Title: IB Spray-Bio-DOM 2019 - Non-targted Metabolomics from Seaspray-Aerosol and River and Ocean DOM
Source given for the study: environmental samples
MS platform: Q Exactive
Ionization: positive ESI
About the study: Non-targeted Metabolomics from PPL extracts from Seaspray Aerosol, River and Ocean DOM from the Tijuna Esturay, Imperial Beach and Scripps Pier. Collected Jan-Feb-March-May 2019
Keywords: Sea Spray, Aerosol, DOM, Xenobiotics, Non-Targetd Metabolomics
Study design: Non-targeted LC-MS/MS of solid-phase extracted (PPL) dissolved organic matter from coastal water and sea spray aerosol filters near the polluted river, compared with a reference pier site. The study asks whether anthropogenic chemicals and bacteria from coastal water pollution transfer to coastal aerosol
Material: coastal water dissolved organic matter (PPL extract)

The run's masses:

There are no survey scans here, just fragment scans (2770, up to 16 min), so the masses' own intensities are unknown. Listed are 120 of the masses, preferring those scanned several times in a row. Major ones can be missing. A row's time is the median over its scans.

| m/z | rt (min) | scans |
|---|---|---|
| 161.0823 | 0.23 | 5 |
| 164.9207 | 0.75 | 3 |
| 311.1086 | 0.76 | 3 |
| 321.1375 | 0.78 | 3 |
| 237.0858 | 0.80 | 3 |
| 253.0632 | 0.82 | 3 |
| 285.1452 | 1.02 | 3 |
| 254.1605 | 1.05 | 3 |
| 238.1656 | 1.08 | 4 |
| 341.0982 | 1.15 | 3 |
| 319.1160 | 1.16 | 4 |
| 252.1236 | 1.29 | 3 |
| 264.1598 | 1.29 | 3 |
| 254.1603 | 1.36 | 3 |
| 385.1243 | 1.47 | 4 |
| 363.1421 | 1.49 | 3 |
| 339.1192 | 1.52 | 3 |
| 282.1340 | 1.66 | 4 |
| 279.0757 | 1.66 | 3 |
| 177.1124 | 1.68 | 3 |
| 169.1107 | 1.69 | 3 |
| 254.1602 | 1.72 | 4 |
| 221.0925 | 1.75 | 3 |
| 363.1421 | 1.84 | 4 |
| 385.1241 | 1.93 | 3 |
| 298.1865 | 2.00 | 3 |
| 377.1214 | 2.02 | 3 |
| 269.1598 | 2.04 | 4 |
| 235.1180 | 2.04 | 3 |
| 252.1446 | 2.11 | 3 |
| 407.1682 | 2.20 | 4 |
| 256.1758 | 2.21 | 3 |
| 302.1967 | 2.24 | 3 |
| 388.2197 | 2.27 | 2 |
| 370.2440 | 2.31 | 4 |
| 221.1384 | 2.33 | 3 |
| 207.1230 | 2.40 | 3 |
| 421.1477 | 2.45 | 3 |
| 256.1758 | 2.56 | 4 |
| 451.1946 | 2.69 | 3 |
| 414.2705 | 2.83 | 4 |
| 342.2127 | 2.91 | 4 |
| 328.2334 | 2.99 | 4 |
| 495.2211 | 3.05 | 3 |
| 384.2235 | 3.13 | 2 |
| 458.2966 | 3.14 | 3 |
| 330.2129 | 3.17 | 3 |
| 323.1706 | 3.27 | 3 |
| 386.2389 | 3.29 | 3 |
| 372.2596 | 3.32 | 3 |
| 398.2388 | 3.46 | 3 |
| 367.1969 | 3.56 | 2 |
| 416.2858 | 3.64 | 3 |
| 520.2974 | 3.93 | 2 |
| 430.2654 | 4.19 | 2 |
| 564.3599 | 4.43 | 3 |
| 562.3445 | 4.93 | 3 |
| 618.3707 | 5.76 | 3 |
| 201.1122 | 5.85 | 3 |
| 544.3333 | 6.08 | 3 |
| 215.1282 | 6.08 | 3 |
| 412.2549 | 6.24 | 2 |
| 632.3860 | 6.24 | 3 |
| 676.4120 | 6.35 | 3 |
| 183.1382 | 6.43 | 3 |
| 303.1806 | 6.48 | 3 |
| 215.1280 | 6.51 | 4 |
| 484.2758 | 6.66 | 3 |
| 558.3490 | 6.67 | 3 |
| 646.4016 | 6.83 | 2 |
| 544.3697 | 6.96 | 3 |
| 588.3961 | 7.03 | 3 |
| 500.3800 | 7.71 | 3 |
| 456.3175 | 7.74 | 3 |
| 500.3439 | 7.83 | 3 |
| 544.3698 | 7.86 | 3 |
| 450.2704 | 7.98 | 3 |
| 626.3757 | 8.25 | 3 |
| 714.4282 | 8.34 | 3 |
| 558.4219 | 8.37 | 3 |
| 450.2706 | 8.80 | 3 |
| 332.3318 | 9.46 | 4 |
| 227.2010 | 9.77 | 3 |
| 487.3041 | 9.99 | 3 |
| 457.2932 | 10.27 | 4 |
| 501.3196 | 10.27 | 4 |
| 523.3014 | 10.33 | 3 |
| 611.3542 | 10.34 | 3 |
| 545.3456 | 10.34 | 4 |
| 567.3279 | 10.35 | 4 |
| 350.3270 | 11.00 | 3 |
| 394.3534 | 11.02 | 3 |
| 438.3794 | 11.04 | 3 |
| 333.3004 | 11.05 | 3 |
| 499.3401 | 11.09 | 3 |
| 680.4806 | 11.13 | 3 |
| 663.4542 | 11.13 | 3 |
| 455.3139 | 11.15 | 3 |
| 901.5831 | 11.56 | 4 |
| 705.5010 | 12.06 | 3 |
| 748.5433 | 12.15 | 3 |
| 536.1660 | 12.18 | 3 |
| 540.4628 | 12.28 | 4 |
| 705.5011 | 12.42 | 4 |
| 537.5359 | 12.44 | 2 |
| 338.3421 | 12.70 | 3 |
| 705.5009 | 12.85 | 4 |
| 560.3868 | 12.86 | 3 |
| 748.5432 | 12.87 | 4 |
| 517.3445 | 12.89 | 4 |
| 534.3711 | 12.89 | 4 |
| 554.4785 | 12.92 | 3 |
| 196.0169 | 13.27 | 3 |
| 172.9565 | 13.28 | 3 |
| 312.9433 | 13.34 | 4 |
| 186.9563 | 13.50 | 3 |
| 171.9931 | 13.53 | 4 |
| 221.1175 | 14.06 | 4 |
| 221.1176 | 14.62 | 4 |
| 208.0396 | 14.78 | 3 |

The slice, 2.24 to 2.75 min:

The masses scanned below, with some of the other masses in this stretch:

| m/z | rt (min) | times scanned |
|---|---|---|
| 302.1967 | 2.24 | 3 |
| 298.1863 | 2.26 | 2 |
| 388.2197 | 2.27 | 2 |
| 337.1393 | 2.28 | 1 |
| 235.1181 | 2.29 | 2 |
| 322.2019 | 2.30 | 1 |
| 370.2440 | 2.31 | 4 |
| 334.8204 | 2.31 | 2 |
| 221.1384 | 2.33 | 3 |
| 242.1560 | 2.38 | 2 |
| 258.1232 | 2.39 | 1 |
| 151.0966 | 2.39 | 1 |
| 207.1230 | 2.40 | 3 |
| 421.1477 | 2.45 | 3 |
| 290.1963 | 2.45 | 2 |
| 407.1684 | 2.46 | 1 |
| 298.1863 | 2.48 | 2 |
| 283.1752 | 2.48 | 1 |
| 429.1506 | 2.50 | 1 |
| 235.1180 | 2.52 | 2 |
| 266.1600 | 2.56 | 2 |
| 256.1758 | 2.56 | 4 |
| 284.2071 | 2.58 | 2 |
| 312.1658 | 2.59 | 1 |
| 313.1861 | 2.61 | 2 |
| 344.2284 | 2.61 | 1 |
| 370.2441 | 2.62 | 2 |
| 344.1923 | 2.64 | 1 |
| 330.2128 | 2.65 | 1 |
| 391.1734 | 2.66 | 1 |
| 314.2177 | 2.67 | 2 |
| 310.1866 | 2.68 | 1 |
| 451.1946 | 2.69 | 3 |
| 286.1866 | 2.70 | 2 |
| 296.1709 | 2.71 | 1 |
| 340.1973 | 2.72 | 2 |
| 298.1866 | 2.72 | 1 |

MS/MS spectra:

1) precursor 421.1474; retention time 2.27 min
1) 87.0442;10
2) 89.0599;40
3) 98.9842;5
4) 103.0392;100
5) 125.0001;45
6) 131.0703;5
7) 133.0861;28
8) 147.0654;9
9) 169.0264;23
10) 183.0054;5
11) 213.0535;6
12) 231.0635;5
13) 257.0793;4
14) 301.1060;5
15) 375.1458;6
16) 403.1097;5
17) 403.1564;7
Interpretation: Ion C14H30O12P+, likely [M+H]+ of C14H29O12P; structure open. Estimated probability 0.97.
Candidates for C14H29O12P [M+H]+, with the chance of each:
  O=C(O)COCCOCCOCCOCCOCCOCCOP(=O)(O)O (in silico), p=19%
  other, p=81%
Annotated peaks:
  301.1060: C10H22O8P+ loss of C4H8O4
  257.0793: C8H18O7P+ loss of C6H12O5
  231.0635: C6H16O7P+ loss of C8H14O5
  213.0535: C6H14O6P+
  183.0054: C4H8O6P+
  169.0264: C4H10O5P+
  147.0654: C6H11O4+
  131.0703: C6H11O3+
  125.0001: C2H6O4P+
  103.0392: C4H7O3+
  98.9842: H4O4P+
  89.0599: C4H9O2+
  87.0442: C4H7O2+

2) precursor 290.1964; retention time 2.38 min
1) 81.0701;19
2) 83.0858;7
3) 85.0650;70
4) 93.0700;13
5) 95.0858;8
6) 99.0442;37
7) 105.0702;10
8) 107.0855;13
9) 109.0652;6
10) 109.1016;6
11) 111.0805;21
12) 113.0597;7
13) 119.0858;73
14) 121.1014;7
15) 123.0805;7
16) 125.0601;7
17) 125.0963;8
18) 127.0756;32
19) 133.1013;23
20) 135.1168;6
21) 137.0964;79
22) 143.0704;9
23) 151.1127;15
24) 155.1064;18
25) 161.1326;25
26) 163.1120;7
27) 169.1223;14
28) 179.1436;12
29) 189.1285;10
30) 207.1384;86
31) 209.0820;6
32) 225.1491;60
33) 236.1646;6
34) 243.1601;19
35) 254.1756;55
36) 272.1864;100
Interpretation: Composition C14H28NO5+; not identified further. Estimated probability 0.99.
Annotated peaks:
  272.1864: C14H26NO4+ loss of H2O
  254.1756: C14H24NO3+ loss of 2 H2O
  243.1601: C13H23O4+ loss of CH5NO
  236.1646: C14H22NO2+ loss of 3 H2O
  225.1491: C13H21O3+
  207.1384: C13H19O2+
  189.1285: C13H17O+
  179.1436: C12H19O+
  169.1223: C10H17O2+ loss of C4H11NO3
  163.1120: C11H15O+
  161.1326: C12H17+
  155.1064: C9H15O2+ loss of C5H13NO3
  151.1127: C10H15O+
  143.0704: C7H11O3+ loss of C7H17NO2
  137.0964: C9H13O+
  135.1168: C10H15+
  127.0756: C7H11O2+ loss of C7H17NO3
  125.0963: C8H13O+ loss of C6H15NO4
  125.0601: C7H9O2+
  123.0805: C8H11O+
  121.1014: C9H13+
  119.0858: C9H11+
  113.0597: C6H9O2+ loss of C8H19NO3
  111.0805: C7H11O+ loss of C7H17NO4
  109.1016: C8H13+ loss of C6H15NO5
  109.0652: C7H9O+
  107.0855: C8H11+
  105.0702: C8H9+
  99.0442: C5H7O2+ loss of C9H21NO3
  95.0858: C7H11+ loss of C7H17NO5
  93.0700: C7H9+
  85.0650: C5H9O+
  83.0858: C6H11+
  81.0701: C6H9+

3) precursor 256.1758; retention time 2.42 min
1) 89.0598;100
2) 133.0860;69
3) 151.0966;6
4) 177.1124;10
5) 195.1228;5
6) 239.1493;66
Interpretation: pentaethylene glycol, OCCOCCOCCOCCOCCO; C10H22O6, [M+NH4]+. No standard was run. Estimated probability 0.91.
Candidates for C10H22O6 [M+NH4]+, with the chance of each:
  pentaethylene glycol, OCCOCCOCCOCCOCCO, p=91%
  other, p=9%
Annotated peaks:
  239.1493: C10H23O6+ loss of NH3
  195.1228: C8H19O5+ (*OCCOCCOCCOCCO)
  151.0966: C6H15O4+ (*OCCOCCOCCO)
  89.0598: C4H9O2+ (*CCOCCO)

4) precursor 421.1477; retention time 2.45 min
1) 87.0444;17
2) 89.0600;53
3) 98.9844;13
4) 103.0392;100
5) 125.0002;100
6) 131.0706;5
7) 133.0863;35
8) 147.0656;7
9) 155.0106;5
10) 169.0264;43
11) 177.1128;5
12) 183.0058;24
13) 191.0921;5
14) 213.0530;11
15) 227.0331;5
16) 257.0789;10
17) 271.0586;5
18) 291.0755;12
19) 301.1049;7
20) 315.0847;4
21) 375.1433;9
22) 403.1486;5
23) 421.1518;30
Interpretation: Ion C14H30O12P+, likely [M+H]+ of C14H29O12P; structure open. Estimated probability 0.97. Class: Organic phosphoric acids and derivatives.
Candidates for C14H29O12P [M+H]+, with the chance of each:
  O=C(O)COCCOCCOCCOCCOCCOCCOP(=O)(O)O (in silico), p=19%
  other, p=81%
Annotated peaks:
  421.1518: C14H30O12P+ (precursor)
  375.1433: C13H28O10P+ loss of CH2O2
  315.0847: C10H20O9P+ loss of C4H10O3
  301.1049: C10H22O8P+ loss of C4H8O4
  271.0586: C8H16O8P+ loss of C6H14O4
  257.0789: C8H18O7P+ loss of C6H12O5
  213.0530: C6H14O6P+
  191.0921: C8H15O5+
  183.0058: C4H8O6P+
  169.0264: C4H10O5P+
  155.0106: C3H8O5P+
  147.0656: C6H11O4+
  131.0706: C6H11O3+
  125.0002: C2H6O4P+
  103.0392: C4H7O3+
  98.9844: H4O4P+
  89.0600: C4H9O2+
  87.0444: C4H7O2+

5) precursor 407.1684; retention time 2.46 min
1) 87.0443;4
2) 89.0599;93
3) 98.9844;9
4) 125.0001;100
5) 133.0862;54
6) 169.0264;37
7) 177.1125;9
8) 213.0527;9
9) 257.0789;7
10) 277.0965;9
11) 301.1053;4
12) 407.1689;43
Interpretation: Ion C14H32O11P+, likely [M+H]+ of C14H31O11P; structure open. Estimated probability 0.99.
Candidates for C14H31O11P [M+H]+, with the chance of each:
  O=P(O)(O)OCCOCCOCCOCCOCCOCCOCCO (in silico), p=20%
  other, p=80%
Annotated peaks:
  407.1689: C14H32O11P+ (precursor)
  301.1053: C10H22O8P+ loss of C4H10O3
  257.0789: C8H18O7P+ loss of C6H14O4
  213.0527: C6H14O6P+ loss of C8H18O5
  169.0264: C4H10O5P+
  125.0001: C2H6O4P+
  98.9844: H4O4P+
  89.0599: C4H9O2+
  87.0443: C4H7O2+

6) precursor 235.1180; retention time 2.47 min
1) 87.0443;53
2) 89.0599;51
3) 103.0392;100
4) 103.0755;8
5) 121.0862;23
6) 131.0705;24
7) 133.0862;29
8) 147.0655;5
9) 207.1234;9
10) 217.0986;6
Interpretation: Composition C10H19O6+; not identified further. Estimated probability 0.99.
Annotated peaks:
  207.1234: C9H19O5+ loss of CO
  147.0655: C6H11O4+ loss of C4H8O2
  131.0705: C6H11O3+ loss of C4H8O3
  121.0862: C5H13O3+ loss of C5H6O3
  103.0755: C5H11O2+ loss of C5H8O4
  103.0392: C4H7O3+ loss of C6H12O3
  89.0599: C4H9O2+ loss of C6H10O4
  87.0443: C4H7O2+ loss of C6H12O4

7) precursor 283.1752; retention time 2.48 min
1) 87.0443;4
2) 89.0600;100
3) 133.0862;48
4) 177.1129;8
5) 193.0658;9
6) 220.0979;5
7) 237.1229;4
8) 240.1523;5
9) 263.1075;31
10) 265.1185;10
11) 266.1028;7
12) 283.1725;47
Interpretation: Ion C12H27O7+, likely [M+H]+ of C12H26O7; structure open. A better scan would help confirm this. Estimated probability 0.89.
Candidates for C12H26O7 [M+H]+, with the chance of each:
  Hexaethylene glycol, OCCOCCOCCOCCOCCOCCO, p=11%
  other, p=89%
Annotated peaks:
  283.1725: C12H27O7+ (precursor)
  89.0600: C4H9O2+ loss of C8H18O5
  87.0443: C4H7O2+

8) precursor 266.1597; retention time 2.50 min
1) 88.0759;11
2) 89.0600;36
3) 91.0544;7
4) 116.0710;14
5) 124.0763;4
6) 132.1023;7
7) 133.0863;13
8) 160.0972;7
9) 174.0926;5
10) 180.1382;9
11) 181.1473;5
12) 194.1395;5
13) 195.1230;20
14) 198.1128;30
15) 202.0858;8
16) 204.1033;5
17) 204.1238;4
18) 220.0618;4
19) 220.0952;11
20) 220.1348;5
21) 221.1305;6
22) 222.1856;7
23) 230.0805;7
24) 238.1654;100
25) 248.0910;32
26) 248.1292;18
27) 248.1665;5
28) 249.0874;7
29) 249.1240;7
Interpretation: Best ion formula, uncertain: C11H24NO6+. This spectrum alone may not be enough to confirm it. Estimated probability 0.54.
Annotated peaks:
  238.1654: C10H24NO5+ loss of CO
  204.1238: C9H18NO4+ loss of C2H6O2
  198.1128: C10H16NO3+
  195.1230: C8H19O5+ loss of C3H5NO
  194.1395: C8H20NO4+ loss of C3H4O2
  160.0972: C7H14NO3+ loss of C4H10O3
  91.0544: C7H7+
  89.0600: C4H9O2+ loss of C7H15NO4

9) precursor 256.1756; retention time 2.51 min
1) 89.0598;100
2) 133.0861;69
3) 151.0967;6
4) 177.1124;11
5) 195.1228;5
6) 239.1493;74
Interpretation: pentaethylene glycol, OCCOCCOCCOCCOCCO; C10H22O6, [M+NH4]+. No standard was run. Estimated probability 0.91.
Candidates for C10H22O6 [M+NH4]+, with the chance of each:
  pentaethylene glycol, OCCOCCOCCOCCOCCO, p=91%
  other, p=9%
Annotated peaks:
  239.1493: C10H23O6+ loss of NH3
  195.1228: C8H19O5+ (*OCCOCCOCCOCCO)
  151.0967: C6H15O4+ (*OCCOCCOCCO)
  89.0598: C4H9O2+ (*CCOCCO)

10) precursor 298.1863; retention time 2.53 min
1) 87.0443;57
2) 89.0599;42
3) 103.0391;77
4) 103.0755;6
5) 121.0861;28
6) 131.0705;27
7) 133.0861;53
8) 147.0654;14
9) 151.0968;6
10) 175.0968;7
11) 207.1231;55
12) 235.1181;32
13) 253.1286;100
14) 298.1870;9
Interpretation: Ion C12H28NO7+, likely [M+NH4]+ of C12H24O7; structure open. Estimated probability 0.97.
Candidates for C12H24O7 [M+NH4]+, with the chance of each:
  CCOC(=O)COCCOCCOCCOCCO, p=48%
  other, p=52%
Annotated peaks:
  298.1870: C12H28NO7+ (precursor)
  253.1286: C10H21O7+ loss of C2H7N
  235.1181: C10H19O6+
  207.1231: C9H19O5+ loss of C3H9NO2
  151.0968: C6H15O4+ loss of C6H13NO3
  147.0654: C6H11O4+
  131.0705: C6H11O3+
  121.0861: C5H13O3+ loss of C7H15NO4
  103.0755: C5H11O2+ loss of C7H17NO5
  103.0391: C4H7O3+
  89.0599: C4H9O2+
  87.0443: C4H7O2+

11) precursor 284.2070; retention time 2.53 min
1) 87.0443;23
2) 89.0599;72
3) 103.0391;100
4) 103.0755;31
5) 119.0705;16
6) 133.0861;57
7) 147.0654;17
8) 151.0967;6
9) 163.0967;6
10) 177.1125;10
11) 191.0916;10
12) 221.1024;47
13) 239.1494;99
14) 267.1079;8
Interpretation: Ion C12H30NO6+, likely [M+NH4]+ of C12H26O6; structure open. Estimated probability 0.90.
Annotated peaks:
  239.1494: C10H23O6+ loss of C2H7N
  151.0967: C6H15O4+ loss of C6H15NO2
  147.0654: C6H11O4+
  119.0705: C5H11O3+
  103.0755: C5H11O2+
  103.0391: C4H7O3+
  89.0599: C4H9O2+
  87.0443: C4H7O2+

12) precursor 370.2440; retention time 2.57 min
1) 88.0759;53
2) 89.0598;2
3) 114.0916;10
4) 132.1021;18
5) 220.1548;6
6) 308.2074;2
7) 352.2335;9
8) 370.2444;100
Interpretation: Composition C16H36NO8+; not identified further. Estimated probability 0.99.
Annotated peaks:
  370.2444: C16H36NO8+ (precursor)
  352.2335: C16H34NO7+ loss of H2O
  308.2074: C14H30NO6+ loss of C2H6O2
  220.1548: C10H22NO4+ loss of C6H14O4
  132.1021: C6H14NO2+
  114.0916: C6H12NO+
  89.0598: C4H9O2+
  88.0759: C4H10NO+

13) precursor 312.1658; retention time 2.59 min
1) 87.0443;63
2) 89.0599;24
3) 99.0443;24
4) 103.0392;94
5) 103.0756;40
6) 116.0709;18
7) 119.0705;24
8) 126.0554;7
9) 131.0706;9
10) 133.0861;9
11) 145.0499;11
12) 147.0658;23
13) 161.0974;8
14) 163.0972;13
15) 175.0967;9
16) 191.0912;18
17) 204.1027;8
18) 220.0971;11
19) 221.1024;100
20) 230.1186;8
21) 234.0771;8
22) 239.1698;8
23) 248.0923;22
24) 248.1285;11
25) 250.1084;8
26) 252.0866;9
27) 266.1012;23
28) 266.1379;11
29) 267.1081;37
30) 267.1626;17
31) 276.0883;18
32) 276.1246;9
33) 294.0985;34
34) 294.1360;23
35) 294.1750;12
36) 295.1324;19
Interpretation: Ion C12H26NO8+, likely [M+NH4]+ of C12H22O8; structure open. Estimated probability 0.75.
Candidates for C12H22O8 [M+NH4]+, with the chance of each:
  CCOC(=O)COCCOCCOCCOCC(=O)O, p=7%
  COC(=O)CCOCCOCCOCCOCC(=O)O, p=3%
  other, p=90%
Annotated peaks:
  267.1081: C10H19O8+ loss of C2H7N
  221.1024: C9H17O6+ loss of C3H9NO2
  191.0912: C8H15O5+ loss of C4H11NO3
  175.0967: C8H15O4+ loss of C4H11NO4
  163.0972: C7H15O4+ loss of C5H11NO4
  161.0974: C11H13O+
  147.0658: C6H11O4+ loss of C6H15NO4
  145.0499: C6H9O4+
  131.0706: C6H11O3+ loss of C6H15NO5
  119.0705: C5H11O3+ loss of C7H15NO5
  103.0756: C5H11O2+
  103.0392: C4H7O3+
  99.0443: C5H7O2+
  89.0599: C4H9O2+
  87.0443: C4H7O2+

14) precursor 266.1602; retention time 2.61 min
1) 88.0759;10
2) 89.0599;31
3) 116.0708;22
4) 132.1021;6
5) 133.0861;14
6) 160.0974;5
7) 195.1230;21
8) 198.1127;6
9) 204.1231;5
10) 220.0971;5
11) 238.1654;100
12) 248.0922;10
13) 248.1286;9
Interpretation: Best ion formula, uncertain: C11H24NO6+. This ion alone may not settle the call. Estimated probability 0.78.
Annotated peaks:
  238.1654: C10H24NO5+ loss of CO
  204.1231: C9H18NO4+ loss of C2H6O2
  198.1127: C10H16NO3+
  195.1230: C8H19O5+ loss of C3H5NO
  160.0974: C7H14NO3+ loss of C4H10O3
  132.1021: C6H14NO2+ loss of C5H10O4
  116.0708: C5H10NO2+ loss of C6H14O4
  89.0599: C4H9O2+ loss of C7H15NO4
  88.0759: C4H10NO+ loss of C7H14O5

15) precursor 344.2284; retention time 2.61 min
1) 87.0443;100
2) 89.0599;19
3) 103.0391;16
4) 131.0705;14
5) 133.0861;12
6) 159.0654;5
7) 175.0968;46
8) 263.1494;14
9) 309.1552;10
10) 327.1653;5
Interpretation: Tentatively heptaethylene glycol, OCCOCCOCCOCCOCCOCCOCCO (C14H30O8, [M+NH4]+). Estimated probability 0.60. Class: Organooxygen compounds.
Candidates for C14H30O8 [M+NH4]+, with the chance of each:
  heptaethylene glycol, OCCOCCOCCOCCOCCOCCOCCO, p=60%
  other, p=40%
Annotated peaks:
  263.1494: C12H23O6+
  175.0968: C8H15O4+
  159.0654: C7H11O4+
  131.0705: C6H11O3+
  103.0391: C4H7O3+
  89.0599: C4H9O2+
  87.0443: C4H7O2+

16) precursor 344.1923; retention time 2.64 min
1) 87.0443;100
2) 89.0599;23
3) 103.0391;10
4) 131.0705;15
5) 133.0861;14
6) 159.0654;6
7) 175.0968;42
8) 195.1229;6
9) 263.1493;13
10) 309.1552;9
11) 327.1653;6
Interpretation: Ion C13H30NO9+, likely [M+NH4]+ of C13H26O9; structure open. Estimated probability 0.84.
Annotated peaks:
  327.1653: C13H27O9+ loss of NH3
  309.1552: C13H25O8+ loss of H2O + NH3
  263.1493: C12H23O6+
  195.1229: C8H19O5+ loss of C5H11NO4
  175.0968: C8H15O4+
  159.0654: C7H11O4+
  131.0705: C6H11O3+
  103.0391: C4H7O3+
  89.0599: C4H9O2+
  87.0443: C4H7O2+

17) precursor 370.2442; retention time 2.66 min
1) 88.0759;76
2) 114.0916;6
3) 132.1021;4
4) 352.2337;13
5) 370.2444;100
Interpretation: Composition C16H36NO8+; not identified further. Estimated probability 0.99.
Annotated peaks:
  370.2444: C16H36NO8+ (precursor)
  352.2337: C16H34NO7+ loss of H2O
  132.1021: C6H14NO2+
  114.0916: C6H12NO+
  88.0759: C4H10NO+

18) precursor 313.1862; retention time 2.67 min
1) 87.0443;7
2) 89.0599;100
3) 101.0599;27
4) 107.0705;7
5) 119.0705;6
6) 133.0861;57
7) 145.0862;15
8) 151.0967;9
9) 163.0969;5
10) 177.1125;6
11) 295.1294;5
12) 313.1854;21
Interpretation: Ion C13H29O8+, likely [M+H]+ of C13H28O8; structure open. Estimated probability 0.98.
Annotated peaks:
  313.1854: C13H29O8+ (precursor)
  163.0969: C7H15O4+ loss of C6H14O4
  151.0967: C6H15O4+ loss of C7H14O4
  145.0862: C7H13O3+
  119.0705: C5H11O3+ loss of C8H18O5
  107.0705: C4H11O3+
  101.0599: C5H9O2+
  89.0599: C4H9O2+
  87.0443: C4H7O2+

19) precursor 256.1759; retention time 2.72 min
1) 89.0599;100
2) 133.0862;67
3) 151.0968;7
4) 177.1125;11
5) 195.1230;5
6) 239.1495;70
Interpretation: pentaethylene glycol, OCCOCCOCCOCCOCCO; C10H22O6, [M+NH4]+. No standard was run. Estimated probability 0.91.
Candidates for C10H22O6 [M+NH4]+, with the chance of each:
  pentaethylene glycol, OCCOCCOCCOCCOCCO, p=91%
  other, p=9%
Annotated peaks:
  239.1495: C10H23O6+ loss of NH3
  195.1230: C8H19O5+ (*OCCOCCOCCOCCO)
  151.0968: C6H15O4+ (*OCCOCCOCCO)
  89.0599: C4H9O2+ (*CCOCCO)

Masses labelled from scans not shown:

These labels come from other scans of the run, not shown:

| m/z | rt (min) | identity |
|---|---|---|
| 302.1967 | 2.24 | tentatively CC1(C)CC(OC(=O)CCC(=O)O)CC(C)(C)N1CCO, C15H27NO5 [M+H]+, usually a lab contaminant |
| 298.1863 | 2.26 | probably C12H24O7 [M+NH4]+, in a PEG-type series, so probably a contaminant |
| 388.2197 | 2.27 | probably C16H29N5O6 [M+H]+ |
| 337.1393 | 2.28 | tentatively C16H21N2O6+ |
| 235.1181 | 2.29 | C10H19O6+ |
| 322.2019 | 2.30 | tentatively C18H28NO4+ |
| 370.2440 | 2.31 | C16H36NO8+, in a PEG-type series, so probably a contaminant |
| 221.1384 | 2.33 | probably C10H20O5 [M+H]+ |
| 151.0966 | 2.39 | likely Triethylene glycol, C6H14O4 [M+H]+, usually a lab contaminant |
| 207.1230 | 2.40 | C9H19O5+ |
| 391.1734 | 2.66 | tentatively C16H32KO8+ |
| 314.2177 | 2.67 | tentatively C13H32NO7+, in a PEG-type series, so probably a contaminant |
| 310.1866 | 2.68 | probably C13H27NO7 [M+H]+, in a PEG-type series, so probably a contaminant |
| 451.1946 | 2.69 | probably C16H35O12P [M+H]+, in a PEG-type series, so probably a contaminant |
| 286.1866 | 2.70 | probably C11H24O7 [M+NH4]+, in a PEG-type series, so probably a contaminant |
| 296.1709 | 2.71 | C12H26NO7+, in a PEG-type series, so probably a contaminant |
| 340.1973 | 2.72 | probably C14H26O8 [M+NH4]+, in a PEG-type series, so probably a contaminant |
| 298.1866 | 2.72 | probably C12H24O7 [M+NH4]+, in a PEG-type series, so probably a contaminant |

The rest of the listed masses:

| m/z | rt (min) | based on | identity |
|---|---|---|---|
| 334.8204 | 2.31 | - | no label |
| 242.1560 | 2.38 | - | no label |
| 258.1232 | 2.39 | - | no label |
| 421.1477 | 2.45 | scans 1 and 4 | probably C14H29O12P [M+H]+ |
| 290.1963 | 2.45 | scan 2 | C14H28NO5+ |
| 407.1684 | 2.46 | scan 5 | probably C14H31O11P [M+H]+, in a PEG-type series, so probably a contaminant |
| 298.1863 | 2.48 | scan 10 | probably C12H24O7 [M+NH4]+, in a PEG-type series, so probably a contaminant |
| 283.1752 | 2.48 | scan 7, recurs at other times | probably C12H26O7 [M+H]+ (perhaps background, or a peak's tail) |
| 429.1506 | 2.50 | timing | probably [M+Na]+ of the molecule that gives 407.1684 (C14H31O11P), in a PEG-type series, so probably a contaminant |
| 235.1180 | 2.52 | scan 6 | C10H19O6+ |
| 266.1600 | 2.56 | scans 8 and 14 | tentatively C11H24NO6+, in a PEG-type series, so probably a contaminant |
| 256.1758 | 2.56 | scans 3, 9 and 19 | pentaethylene glycol, C10H22O6 [M+NH4]+, usually a lab contaminant |
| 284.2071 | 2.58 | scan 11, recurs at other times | probably C12H26O6 [M+NH4]+ (perhaps background, or a peak's tail) |
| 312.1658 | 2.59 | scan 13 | probably C12H22O8 [M+NH4]+ |
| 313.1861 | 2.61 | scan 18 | probably C13H28O8 [M+H]+, in a PEG-type series, so probably a contaminant |
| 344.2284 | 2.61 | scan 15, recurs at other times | tentatively heptaethylene glycol, C14H30O8 [M+NH4]+, usually a lab contaminant (perhaps background, or a peak's tail) |
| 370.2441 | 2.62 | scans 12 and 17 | C16H36NO8+, in a PEG-type series, so probably a contaminant |
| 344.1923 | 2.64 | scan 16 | probably C13H26O9 [M+NH4]+, in a PEG-type series, so probably a contaminant |
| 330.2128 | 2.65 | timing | probably [M+NH4]+ of the molecule that gives 313.1861 (C13H28O8), in a PEG-type series, so probably a contaminant |

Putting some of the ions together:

- At 2.46 min, 2 masses probably come from one molecule, C14H31O11P, in a PEG-type series, so probably a contaminant: 407.1684 [M+H]+ and 429.1506 [M+Na]+.
- At 2.61 min, 2 masses probably come from one molecule, C13H28O8, in a PEG-type series, so probably a contaminant: 313.1861 [M+H]+ and 330.2128 [M+NH4]+.